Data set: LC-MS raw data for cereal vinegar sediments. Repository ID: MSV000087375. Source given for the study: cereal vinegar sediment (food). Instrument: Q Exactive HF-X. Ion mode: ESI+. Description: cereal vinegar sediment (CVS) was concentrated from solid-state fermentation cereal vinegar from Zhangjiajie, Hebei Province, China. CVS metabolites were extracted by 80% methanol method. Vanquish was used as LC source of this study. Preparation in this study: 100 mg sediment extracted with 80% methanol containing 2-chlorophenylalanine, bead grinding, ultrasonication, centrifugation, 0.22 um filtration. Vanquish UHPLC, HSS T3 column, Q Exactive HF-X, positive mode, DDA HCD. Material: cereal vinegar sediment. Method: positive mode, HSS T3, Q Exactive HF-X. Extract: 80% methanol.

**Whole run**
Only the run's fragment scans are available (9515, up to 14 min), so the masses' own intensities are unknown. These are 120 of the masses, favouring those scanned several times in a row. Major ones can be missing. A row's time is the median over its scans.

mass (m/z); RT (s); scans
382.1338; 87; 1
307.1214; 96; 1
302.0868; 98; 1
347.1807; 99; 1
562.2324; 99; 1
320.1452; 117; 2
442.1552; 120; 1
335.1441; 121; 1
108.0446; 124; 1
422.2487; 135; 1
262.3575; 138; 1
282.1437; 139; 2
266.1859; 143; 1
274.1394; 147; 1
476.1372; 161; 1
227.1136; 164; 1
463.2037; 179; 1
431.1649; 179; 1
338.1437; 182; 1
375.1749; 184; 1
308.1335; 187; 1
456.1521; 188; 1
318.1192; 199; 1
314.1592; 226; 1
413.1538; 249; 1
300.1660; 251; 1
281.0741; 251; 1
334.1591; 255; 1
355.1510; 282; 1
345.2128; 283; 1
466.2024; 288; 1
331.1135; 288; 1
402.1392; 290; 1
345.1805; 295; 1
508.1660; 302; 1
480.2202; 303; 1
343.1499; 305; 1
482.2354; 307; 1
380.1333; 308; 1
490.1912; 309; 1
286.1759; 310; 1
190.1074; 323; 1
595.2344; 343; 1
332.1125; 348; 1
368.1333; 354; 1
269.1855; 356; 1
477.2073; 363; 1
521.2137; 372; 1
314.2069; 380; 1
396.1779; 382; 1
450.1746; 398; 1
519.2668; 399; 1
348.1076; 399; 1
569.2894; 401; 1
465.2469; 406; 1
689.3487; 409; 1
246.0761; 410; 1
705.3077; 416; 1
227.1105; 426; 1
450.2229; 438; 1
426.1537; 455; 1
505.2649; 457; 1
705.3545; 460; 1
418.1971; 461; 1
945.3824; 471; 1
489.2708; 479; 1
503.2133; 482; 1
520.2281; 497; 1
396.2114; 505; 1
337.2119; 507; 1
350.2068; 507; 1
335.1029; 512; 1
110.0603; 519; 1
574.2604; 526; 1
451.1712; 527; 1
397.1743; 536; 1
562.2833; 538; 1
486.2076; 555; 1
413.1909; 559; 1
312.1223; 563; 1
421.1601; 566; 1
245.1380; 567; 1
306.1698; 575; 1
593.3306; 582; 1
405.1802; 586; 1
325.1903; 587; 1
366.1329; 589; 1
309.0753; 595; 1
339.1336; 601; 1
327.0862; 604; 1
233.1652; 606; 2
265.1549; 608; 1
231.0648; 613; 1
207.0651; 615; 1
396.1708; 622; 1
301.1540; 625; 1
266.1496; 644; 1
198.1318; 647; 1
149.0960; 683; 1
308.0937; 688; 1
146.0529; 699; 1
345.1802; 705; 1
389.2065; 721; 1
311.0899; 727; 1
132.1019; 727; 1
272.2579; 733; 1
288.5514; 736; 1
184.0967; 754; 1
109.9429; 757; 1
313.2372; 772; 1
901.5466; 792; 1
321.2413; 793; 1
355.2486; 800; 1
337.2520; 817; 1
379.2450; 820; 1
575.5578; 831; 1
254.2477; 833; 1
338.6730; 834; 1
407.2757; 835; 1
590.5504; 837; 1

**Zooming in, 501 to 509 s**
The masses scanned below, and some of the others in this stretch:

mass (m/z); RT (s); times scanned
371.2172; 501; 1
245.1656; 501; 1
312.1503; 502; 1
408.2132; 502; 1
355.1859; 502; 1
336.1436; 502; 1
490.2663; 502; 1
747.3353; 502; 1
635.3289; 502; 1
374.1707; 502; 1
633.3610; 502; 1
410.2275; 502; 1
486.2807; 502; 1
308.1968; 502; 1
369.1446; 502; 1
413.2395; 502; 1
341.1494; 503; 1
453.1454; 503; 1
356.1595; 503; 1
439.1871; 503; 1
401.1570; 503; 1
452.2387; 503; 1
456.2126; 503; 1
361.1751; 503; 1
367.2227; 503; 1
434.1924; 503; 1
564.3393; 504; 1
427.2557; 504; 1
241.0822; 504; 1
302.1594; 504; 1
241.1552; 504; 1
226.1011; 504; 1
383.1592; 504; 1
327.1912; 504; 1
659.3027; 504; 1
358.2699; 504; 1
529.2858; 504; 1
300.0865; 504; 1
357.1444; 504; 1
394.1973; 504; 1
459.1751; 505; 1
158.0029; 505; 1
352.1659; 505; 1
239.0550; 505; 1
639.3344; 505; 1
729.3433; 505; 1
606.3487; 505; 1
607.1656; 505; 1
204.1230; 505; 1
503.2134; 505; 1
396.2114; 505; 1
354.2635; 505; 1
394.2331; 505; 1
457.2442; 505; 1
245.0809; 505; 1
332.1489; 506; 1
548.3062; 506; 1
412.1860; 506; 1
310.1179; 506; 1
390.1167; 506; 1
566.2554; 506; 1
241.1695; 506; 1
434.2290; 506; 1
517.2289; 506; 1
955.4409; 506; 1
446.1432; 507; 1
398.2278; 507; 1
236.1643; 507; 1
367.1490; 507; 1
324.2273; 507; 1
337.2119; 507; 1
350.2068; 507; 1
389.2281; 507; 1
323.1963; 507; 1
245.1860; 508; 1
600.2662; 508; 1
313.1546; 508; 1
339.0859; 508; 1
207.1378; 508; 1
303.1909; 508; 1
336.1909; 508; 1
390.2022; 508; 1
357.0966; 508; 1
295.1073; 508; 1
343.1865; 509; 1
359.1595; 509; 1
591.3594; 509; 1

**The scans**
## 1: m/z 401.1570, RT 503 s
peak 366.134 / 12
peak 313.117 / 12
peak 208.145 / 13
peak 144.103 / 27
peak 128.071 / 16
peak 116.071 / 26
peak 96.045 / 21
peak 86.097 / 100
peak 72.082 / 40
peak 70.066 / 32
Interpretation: Low-mass fragments fit 144.103 C7H14NO2+, 128.071 C6H10NO2+, 116.071 C5H10NO2+, 96.045 C5H6NO+, 86.097 C5H12N+, 72.082 C4H10N+, 70.066 C4H8N+. Possible markers: 86.097 (leucine or isoleucine immonium), 70.066 (proline immonium).

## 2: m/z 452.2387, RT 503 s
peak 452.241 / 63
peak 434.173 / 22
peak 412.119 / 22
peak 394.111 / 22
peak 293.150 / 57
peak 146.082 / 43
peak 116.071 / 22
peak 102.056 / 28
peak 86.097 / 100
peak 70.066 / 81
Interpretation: Ion formula probably C22H34N3O7+.
Annotated peaks:
m/z 70.066 C4H8N+
m/z 86.097 C5H12N+
m/z 102.056 C4H8NO2+
m/z 116.071 C5H10NO2+
m/z 146.082 C6H12NO3+
m/z 293.150 C15H21N2O4+
m/z 452.241 C22H34N3O7+ precursor

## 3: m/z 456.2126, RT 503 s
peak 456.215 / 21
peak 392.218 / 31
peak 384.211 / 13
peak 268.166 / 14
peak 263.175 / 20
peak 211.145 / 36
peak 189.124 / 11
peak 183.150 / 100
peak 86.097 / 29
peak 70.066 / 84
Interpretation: Ion formula probably C24H30N3O6+.
Annotated peaks:
m/z 70.066 C4H8N+
m/z 86.097 C5H12N+
m/z 183.150 C10H19N2O+
m/z 189.124 C8H17N2O3+
m/z 211.145 C11H19N2O2+
m/z 268.166 C13H22N3O3+
m/z 456.215 C24H30N3O6+ precursor

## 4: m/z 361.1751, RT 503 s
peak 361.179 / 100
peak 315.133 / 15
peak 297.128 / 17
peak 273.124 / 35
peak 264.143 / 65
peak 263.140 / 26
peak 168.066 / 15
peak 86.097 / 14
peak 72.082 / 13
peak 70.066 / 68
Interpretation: Ion formula probably C19H25N2O5+. Another ion of the same compound would help confirm this.
Annotated peaks:
m/z 70.066 C4H8N+
m/z 72.082 C4H10N+
m/z 86.097 C5H12N+
m/z 168.066 C8H10NO3+
m/z 263.140 C14H19N2O3+ (C5H6O2 lost)
m/z 273.124 C15H17N2O3+ (C4H8O2 lost)
m/z 361.179 C19H25N2O5+ precursor

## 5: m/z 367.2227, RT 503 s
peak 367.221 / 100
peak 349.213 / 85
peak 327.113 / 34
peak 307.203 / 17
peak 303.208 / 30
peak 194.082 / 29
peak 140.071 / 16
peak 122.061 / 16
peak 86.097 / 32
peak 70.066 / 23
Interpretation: Losses from the precursor: H2O to 349.213, C2H4O2 to 307.203, CH2O2 + H2O to 303.208. Low-mass fragments fit 140.071 C7H10NO2+, 122.061 C7H8NO+, 86.097 C5H12N+, 70.066 C4H8N+. Possible markers: 86.097 (leucine or isoleucine immonium), 70.066 (proline immonium).

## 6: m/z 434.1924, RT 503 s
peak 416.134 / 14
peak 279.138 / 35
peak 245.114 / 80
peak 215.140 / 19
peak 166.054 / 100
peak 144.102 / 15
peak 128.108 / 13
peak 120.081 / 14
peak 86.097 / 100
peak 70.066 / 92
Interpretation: Low-mass fragments fit 128.108 C7H14NO+, 120.081 C8H10N+, 86.097 C5H12N+, 70.066 C4H8N+. Possible markers: 86.097 (leucine or isoleucine immonium), 70.066 (proline immonium). Formula candidates: C21H28N3O7+, score 0.20.

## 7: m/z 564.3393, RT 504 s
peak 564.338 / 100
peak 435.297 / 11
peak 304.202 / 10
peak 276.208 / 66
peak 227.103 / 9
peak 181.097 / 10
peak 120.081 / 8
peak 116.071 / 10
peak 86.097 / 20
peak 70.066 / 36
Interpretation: Low-mass fragments fit 120.081 C8H10N+, 116.071 C5H10NO2+, 86.097 C5H12N+, 70.066 C4H8N+. Possible markers: 86.097 (leucine or isoleucine immonium), 70.066 (proline immonium).

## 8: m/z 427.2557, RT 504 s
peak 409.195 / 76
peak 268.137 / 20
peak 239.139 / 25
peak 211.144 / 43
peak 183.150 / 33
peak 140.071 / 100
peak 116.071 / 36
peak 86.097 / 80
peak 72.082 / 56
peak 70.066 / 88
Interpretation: Low-mass fragments fit 140.071 C7H10NO2+, 116.071 C5H10NO2+, 86.097 C5H12N+, 72.082 C4H10N+, 70.066 C4H8N+. Possible markers: 86.097 (leucine or isoleucine immonium), 70.066 (proline immonium).

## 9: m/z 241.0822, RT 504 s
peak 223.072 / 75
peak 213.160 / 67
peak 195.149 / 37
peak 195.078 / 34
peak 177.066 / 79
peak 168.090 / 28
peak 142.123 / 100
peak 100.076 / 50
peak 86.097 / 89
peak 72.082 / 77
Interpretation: Losses from the precursor: H2O to 223.072, CH2O2 to 195.078, CH2O2 + H2O to 177.066. Low-mass fragments fit 100.076 C5H10NO+, 86.097 C5H12N+, 72.082 C4H10N+. Possible markers: 86.097 (leucine or isoleucine immonium).

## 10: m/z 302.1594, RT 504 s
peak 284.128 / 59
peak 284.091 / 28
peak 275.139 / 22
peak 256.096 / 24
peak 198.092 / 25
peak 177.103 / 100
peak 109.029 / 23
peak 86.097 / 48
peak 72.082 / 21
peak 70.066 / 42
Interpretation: Low-mass fragments fit 109.029 C6H5O2+, 86.097 C5H12N+, 70.066 C4H8N+. Possible markers: 86.097 (leucine or isoleucine immonium), 70.066 (proline immonium).

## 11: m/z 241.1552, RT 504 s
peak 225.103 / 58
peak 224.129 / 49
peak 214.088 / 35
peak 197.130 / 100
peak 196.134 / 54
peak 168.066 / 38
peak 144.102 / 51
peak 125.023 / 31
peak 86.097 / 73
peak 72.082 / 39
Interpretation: Ion formula probably C12H21N2O3+. A better scan would help confirm this.
Annotated peaks:
m/z 72.082 C4H10N+
m/z 86.097 C5H12N+
m/z 125.023 C6H5O3+
m/z 144.102 C7H14NO2+ (C5H7NO lost)
m/z 168.066 C8H10NO3+ (C4H11N lost)
m/z 196.134 C11H18NO2+ (CH3NO lost)
m/z 197.130 C10H17N2O2+ (C2H4O lost)
m/z 224.129 C12H18NO3+ (NH3 lost)

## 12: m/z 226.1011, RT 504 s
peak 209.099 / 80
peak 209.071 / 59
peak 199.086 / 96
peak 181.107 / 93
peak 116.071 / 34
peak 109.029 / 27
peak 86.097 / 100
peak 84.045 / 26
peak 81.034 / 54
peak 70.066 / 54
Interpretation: Ion formula probably C10H16N3OS+.

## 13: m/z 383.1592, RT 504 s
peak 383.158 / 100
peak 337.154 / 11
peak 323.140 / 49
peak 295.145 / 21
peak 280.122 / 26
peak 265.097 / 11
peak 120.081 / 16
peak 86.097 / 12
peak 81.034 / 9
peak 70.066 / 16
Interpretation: Losses from the precursor: C2H4O2 to 323.140. Low-mass fragments fit 120.081 C8H10N+, 86.097 C5H12N+, 81.034 C5H5O+, 70.066 C4H8N+. Possible markers: 120.081 (phenylalanine immonium), 86.097 (leucine or isoleucine immonium), 70.066 (proline immonium).

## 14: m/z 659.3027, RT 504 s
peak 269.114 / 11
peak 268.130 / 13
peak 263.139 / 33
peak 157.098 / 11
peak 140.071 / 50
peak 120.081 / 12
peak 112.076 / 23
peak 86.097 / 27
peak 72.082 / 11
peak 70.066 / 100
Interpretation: Low-mass fragments fit 157.098 C7H13N2O2+, 140.071 C7H10NO2+, 120.081 C8H10N+, 112.076 C6H10NO+, 86.097 C5H12N+, 72.082 C4H10N+, 70.066 C4H8N+. Possible markers: 86.097 (leucine or isoleucine immonium), 70.066 (proline immonium).

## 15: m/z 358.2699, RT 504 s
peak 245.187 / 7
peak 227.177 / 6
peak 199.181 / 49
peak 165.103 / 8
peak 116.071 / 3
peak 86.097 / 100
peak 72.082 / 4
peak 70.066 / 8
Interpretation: Likely formula C18H35N3O4 ([M+H]+, ion C18H36N3O4+).
Chance of each structure for C18H35N3O4 [M+H]+:
Leu-leu-leu, CC(C)CC(N)C(=O)NC(CC(C)C)C(=O)NC(CC(C)C)C(=O)O, p=0.15
Ile-Ile-Ile, CCC(C)C(N)C(=O)NC(C(=O)NC(C(=O)O)C(C)CC)C(C)CC, p=0.04
not listed, p=0.81
Annotated peaks:
m/z 70.066 C4H8N+
m/z 72.082 C4H10N+
m/z 86.097 C5H12N+
m/z 165.103 C9H13N2O+
m/z 199.181 C11H23N2O+
m/z 227.177 C12H23N2O2+
m/z 245.187 C12H25N2O3+

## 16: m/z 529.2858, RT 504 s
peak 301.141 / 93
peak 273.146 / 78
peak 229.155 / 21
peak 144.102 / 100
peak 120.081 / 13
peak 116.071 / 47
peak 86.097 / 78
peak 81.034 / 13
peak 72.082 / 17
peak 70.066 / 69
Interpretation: Low-mass fragments fit 144.102 C7H14NO2+, 120.081 C8H10N+, 116.071 C5H10NO2+, 86.097 C5H12N+, 81.034 C5H5O+, 72.082 C4H10N+, 70.066 C4H8N+. Possible markers: 86.097 (leucine or isoleucine immonium), 70.066 (proline immonium).

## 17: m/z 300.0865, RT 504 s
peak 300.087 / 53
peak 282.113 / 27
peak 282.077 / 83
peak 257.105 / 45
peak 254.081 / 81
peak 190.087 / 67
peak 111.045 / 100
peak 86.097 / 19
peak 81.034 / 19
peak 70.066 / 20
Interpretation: Likely formula C16H13NO5 ([M+H]+, ion C16H14NO5+).
Chance of each structure for C16H13NO5 [M+H]+:
O=C(NCc1ccc(CO)o1)c1cc2ccccc2oc1=O, p=0.15
O=C(NCC(O)c1ccoc1)c1cc(=O)c2ccccc2o1, p=0.03
not listed, p=0.82
Annotated peaks:
m/z 70.066 C4H8N+
m/z 81.034 C5H5O+
m/z 111.045 C6H7O2+
m/z 254.081 C15H12NO3+ (CH2O2 lost)
m/z 282.077 C16H12NO4+ (H2O lost)
m/z 300.087 C16H14NO5+ precursor

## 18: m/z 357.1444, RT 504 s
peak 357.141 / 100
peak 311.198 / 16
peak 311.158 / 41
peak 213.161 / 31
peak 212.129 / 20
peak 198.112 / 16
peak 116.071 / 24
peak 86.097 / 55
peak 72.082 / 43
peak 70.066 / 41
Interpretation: Low-mass fragments fit 116.071 C5H10NO2+, 86.097 C5H12N+, 72.082 C4H10N+, 70.066 C4H8N+. Possible markers: 86.097 (leucine or isoleucine immonium), 70.066 (proline immonium).

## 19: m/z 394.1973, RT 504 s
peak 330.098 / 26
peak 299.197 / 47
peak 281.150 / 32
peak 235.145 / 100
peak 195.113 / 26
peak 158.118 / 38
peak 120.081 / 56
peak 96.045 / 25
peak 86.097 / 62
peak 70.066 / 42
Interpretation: Likely formula C19H27N3O6 ([M+H]+, ion C19H28N3O6+).
Annotated peaks:
m/z 70.066 C4H8N+
m/z 86.097 C5H12N+
m/z 96.045 C5H6NO+
m/z 120.081 C8H10N+
m/z 158.118 C8H16NO2+
m/z 195.113 C10H15N2O2+
m/z 235.145 C13H19N2O2+
m/z 281.150 C14H21N2O4+

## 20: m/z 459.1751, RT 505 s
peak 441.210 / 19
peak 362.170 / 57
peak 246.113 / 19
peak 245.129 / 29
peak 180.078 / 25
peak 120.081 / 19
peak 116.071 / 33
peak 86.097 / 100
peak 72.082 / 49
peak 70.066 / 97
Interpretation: Low-mass fragments fit 120.081 C8H10N+, 116.071 C5H10NO2+, 86.097 C5H12N+, 72.082 C4H10N+, 70.066 C4H8N+. Possible markers: 120.081 (phenylalanine immonium), 86.097 (leucine or isoleucine immonium), 70.066 (proline immonium).

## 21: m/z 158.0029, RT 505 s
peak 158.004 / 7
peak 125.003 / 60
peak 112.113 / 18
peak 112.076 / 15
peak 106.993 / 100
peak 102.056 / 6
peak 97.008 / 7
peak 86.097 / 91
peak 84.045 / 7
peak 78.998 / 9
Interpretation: Unassigned.

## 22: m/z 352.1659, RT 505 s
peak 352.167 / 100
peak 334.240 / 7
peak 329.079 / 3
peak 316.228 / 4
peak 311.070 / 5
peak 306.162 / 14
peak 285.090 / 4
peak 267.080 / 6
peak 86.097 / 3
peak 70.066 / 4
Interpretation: Likely formula C20H21N3O3 ([M+H]+, ion C20H22N3O3+).

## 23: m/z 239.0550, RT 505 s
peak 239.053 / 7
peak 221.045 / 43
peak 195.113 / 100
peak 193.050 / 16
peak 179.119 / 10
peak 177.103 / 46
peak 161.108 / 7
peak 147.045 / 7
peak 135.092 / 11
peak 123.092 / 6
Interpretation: Likely formula C11H10O6 ([M+H]+, ion C11H11O6+). Some main peaks are unassigned, so the spectrum may be mixed.

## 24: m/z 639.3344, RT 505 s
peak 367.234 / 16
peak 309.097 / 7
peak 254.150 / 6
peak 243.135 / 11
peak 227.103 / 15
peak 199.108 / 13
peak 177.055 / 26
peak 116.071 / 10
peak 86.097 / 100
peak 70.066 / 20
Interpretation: Low-mass fragments fit 116.071 C5H10NO2+, 86.097 C5H12N+, 70.066 C4H8N+. Possible markers: 86.097 (leucine or isoleucine immonium), 70.066 (proline immonium).

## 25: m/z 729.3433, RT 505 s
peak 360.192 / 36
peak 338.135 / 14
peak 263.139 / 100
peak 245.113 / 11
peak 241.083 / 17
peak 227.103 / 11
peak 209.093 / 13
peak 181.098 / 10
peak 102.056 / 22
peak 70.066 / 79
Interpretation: Low-mass fragments fit 102.056 C4H8NO2+, 70.066 C4H8N+. Possible markers: 70.066 (proline immonium).

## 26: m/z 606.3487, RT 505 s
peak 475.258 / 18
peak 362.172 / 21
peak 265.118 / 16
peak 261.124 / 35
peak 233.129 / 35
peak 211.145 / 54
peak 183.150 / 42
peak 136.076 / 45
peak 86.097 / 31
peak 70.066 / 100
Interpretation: Likely formula C30H47N5O8 ([M+H]+, ion C30H48N5O8+). Likely class: Polypeptides.
Annotated peaks:
m/z 70.066 C4H8N+
m/z 86.097 C5H12N+
m/z 136.076 C8H10NO+
m/z 183.150 C10H19N2O+
m/z 211.145 C11H19N2O2+
m/z 233.129 C13H17N2O2+
m/z 261.124 C14H17N2O3+
m/z 265.118 C11H15N5O3+•
m/z 362.172 C18H24N3O5+
m/z 475.258 C24H35N4O6+

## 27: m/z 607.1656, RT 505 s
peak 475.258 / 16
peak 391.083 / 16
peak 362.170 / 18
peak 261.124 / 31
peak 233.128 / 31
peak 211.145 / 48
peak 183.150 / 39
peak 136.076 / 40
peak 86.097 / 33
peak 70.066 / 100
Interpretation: Low-mass fragments fit 136.076 C8H10NO+, 86.097 C5H12N+, 70.066 C4H8N+. Possible markers: 136.076 (tyrosine immonium), 86.097 (leucine or isoleucine immonium), 70.066 (proline immonium).

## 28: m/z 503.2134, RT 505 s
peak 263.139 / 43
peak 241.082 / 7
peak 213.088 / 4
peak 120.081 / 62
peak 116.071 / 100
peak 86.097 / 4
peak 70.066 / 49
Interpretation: The ion is C24H31N4O8+. Likely class: Polypeptides.
Annotated peaks:
m/z 70.066 C4H8N+
m/z 86.097 C5H12N+
m/z 116.071 C5H10NO2+
m/z 120.081 C8H10N+
m/z 241.082 C10H13N2O5+
m/z 263.139 C14H19N2O3+

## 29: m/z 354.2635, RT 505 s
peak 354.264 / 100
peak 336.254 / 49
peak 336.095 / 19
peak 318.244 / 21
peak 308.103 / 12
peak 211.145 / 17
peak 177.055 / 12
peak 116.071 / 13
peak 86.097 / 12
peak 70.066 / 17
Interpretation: Ion formula probably C20H36NO4+.
Annotated peaks:
m/z 70.066 C4H8N+
m/z 86.097 C5H12N+
m/z 116.071 C5H10NO2+
m/z 177.055 C10H9O3+
m/z 318.244 C20H32NO2+ (2 H2O lost)
m/z 336.254 C20H34NO3+ (H2O lost)
m/z 354.264 C20H36NO4+ precursor

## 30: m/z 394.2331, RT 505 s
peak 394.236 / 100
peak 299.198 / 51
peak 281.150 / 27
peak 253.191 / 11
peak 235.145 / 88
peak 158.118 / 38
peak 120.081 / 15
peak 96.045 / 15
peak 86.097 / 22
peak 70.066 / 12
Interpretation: Ion formula probably C20H32N3O5+.
Annotated peaks:
m/z 70.066 C4H8N+
m/z 86.097 C5H12N+
m/z 96.045 C5H6NO+
m/z 120.081 C8H10N+
m/z 158.118 C8H16NO2+
m/z 235.145 C13H19N2O2+
m/z 253.191 C14H25N2O2+
m/z 281.150 C14H21N2O4+
m/z 299.198 C15H27N2O4+ (C5H5NO lost)
m/z 394.236 C20H32N3O5+ precursor

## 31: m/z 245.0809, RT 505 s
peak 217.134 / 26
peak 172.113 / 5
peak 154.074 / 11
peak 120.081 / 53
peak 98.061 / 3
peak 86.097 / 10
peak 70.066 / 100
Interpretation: Low-mass fragments fit 86.097 C5H12N+, 70.066 C4H8N+. Possible markers: 70.066 (proline immonium).

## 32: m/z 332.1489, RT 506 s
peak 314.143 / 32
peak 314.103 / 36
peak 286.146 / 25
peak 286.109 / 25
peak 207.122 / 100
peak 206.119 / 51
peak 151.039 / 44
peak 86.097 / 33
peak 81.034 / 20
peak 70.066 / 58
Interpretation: Likely formula C18H21NO5 ([M+H]+, ion C18H22NO5+).
Annotated peaks:
m/z 70.066 C4H8N+
m/z 81.034 C5H5O+
m/z 86.097 C5H12N+
m/z 151.039 C8H7O3+
m/z 206.119 C12H16NO2+
m/z 286.109 C16H16NO4+ (C2H6O lost)
m/z 286.146 C17H20NO3+ (CH2O2 lost)

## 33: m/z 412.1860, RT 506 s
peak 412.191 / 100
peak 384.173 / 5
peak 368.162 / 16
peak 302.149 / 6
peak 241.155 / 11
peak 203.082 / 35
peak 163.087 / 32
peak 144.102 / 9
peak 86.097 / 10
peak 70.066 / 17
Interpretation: Formula candidates: C22H26N3O5+, score 0.57. The first would be C22H25N3O5 as [M+H]+. If C22H26N3O5+: fragment formulas: 368.162 C20H22N3O4+, 241.155 C12H21N2O3+, 203.082 C11H11N2O2+, 163.087 C9H11N2O+, 144.102 C7H14NO2+, 86.097 C5H12N+, 70.066 C4H8N+.

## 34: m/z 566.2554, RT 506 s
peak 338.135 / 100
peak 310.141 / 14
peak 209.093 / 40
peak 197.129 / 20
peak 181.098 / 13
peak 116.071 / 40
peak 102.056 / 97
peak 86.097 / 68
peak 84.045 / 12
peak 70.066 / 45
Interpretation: Low-mass fragments fit 116.071 C5H10NO2+, 102.056 C4H8NO2+, 86.097 C5H12N+, 84.045 C4H6NO+, 70.066 C4H8N+. Possible markers: 86.097 (leucine or isoleucine immonium), 70.066 (proline immonium).

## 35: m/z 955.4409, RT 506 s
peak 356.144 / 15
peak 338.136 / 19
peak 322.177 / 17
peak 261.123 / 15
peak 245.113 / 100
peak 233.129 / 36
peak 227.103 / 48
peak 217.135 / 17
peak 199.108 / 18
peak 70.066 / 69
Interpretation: Ion formula probably C46H59N12O11+.
Annotated peaks:
m/z 70.066 C4H8N+
m/z 199.108 C9H15N2O3+
m/z 217.135 C13H17N2O+
m/z 227.103 C10H15N2O4+
m/z 233.129 C13H17N2O2+
m/z 261.123 C12H15N5O2+•
m/z 322.177 C16H24N3O4+
m/z 338.136 C15H20N3O6+

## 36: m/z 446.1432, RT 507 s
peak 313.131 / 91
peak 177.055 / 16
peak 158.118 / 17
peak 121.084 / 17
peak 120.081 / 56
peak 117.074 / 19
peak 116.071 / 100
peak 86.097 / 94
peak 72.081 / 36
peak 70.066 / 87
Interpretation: Low-mass fragments fit 158.118 C8H16NO2+, 120.081 C8H10N+, 116.071 C5H10NO2+, 86.097 C5H12N+, 72.081 C4H10N+, 70.066 C4H8N+. Possible markers: 120.081 (phenylalanine immonium), 86.097 (leucine or isoleucine immonium), 70.066 (proline immonium).

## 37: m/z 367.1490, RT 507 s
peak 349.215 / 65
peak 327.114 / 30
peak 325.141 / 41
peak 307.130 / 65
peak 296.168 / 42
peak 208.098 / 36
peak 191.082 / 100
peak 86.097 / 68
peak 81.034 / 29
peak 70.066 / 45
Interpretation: Losses from the precursor: C2H2O to 325.141, C2H4O2 to 307.130. Low-mass fragments fit 86.097 C5H12N+, 81.034 C5H5O+, 70.066 C4H8N+. Possible markers: 86.097 (leucine or isoleucine immonium), 70.066 (proline immonium). Formula candidates: C17H23N2O7+, score 0.47.

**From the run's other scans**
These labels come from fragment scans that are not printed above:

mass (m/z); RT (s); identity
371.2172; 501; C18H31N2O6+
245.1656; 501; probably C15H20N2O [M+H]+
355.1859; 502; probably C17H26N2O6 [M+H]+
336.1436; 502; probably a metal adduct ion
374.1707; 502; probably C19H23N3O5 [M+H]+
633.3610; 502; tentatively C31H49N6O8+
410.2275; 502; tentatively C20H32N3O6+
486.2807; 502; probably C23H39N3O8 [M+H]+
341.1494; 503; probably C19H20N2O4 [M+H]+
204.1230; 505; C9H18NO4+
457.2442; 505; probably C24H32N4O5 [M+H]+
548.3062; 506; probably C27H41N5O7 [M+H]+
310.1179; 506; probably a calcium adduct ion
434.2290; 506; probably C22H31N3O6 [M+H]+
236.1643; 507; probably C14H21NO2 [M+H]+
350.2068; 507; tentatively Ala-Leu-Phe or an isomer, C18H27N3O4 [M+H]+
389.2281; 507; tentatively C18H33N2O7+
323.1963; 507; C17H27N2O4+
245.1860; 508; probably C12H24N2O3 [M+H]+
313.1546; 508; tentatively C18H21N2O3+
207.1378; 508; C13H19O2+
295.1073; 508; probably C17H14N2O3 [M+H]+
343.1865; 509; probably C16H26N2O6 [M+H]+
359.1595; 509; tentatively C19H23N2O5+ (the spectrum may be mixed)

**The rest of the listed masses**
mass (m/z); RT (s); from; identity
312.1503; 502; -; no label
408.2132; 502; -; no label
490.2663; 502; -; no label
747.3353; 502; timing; probably [2M+H]+ of the molecule that gives 374.1707 (C19H23N3O5)
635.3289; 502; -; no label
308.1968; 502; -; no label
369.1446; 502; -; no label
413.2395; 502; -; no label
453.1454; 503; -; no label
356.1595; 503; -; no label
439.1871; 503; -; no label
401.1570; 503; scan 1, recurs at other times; no label (perhaps background, or a peak's tail)
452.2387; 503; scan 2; tentatively C22H34N3O7+
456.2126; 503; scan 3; tentatively C24H30N3O6+
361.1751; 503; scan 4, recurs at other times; tentatively C19H25N2O5+ (perhaps background, or a peak's tail)
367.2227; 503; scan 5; no label
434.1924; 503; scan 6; no label
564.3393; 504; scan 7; no label
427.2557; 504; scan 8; no label
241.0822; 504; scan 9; no label
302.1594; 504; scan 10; no label
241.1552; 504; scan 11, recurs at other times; tentatively C12H21N2O3+ (perhaps background, or a peak's tail)
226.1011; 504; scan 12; tentatively C10H16N3OS+
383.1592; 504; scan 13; no label
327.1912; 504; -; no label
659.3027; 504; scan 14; no label
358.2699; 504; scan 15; probably C18H35N3O4 [M+H]+
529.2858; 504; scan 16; no label
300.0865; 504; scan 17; probably C16H13NO5 [M+H]+
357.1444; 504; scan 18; no label
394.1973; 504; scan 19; probably C19H27N3O6 [M+H]+
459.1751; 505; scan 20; no label
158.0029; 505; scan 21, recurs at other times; no label (perhaps background, or a peak's tail)
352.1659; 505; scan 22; probably C20H21N3O3 [M+H]+
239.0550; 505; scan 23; probably C11H10O6 [M+H]+ (the spectrum may be mixed)
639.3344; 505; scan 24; no label
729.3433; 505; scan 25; no label
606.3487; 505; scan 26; probably C30H47N5O8 [M+H]+
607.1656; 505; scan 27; no label
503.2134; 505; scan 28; C24H31N4O8+
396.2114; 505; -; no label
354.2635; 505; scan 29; tentatively C20H36NO4+
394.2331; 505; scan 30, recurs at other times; tentatively C20H32N3O5+ (perhaps background, or a peak's tail)
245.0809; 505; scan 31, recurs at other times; no label (perhaps background, or a peak's tail)
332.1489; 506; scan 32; probably C18H21NO5 [M+H]+
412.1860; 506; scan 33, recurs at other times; no label (perhaps background, or a peak's tail)
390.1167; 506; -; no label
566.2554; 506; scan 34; no label
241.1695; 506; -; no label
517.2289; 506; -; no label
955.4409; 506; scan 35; tentatively C46H59N12O11+
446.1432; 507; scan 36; no label
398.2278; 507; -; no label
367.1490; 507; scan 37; no label
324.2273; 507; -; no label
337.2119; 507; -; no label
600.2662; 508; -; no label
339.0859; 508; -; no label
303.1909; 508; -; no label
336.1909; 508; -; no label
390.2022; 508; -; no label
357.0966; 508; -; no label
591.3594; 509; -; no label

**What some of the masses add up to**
- At 502 s, 2 masses probably come from one molecule, C19H23N3O5: 374.1707 [M+H]+ and 747.3353 [2M+H]+.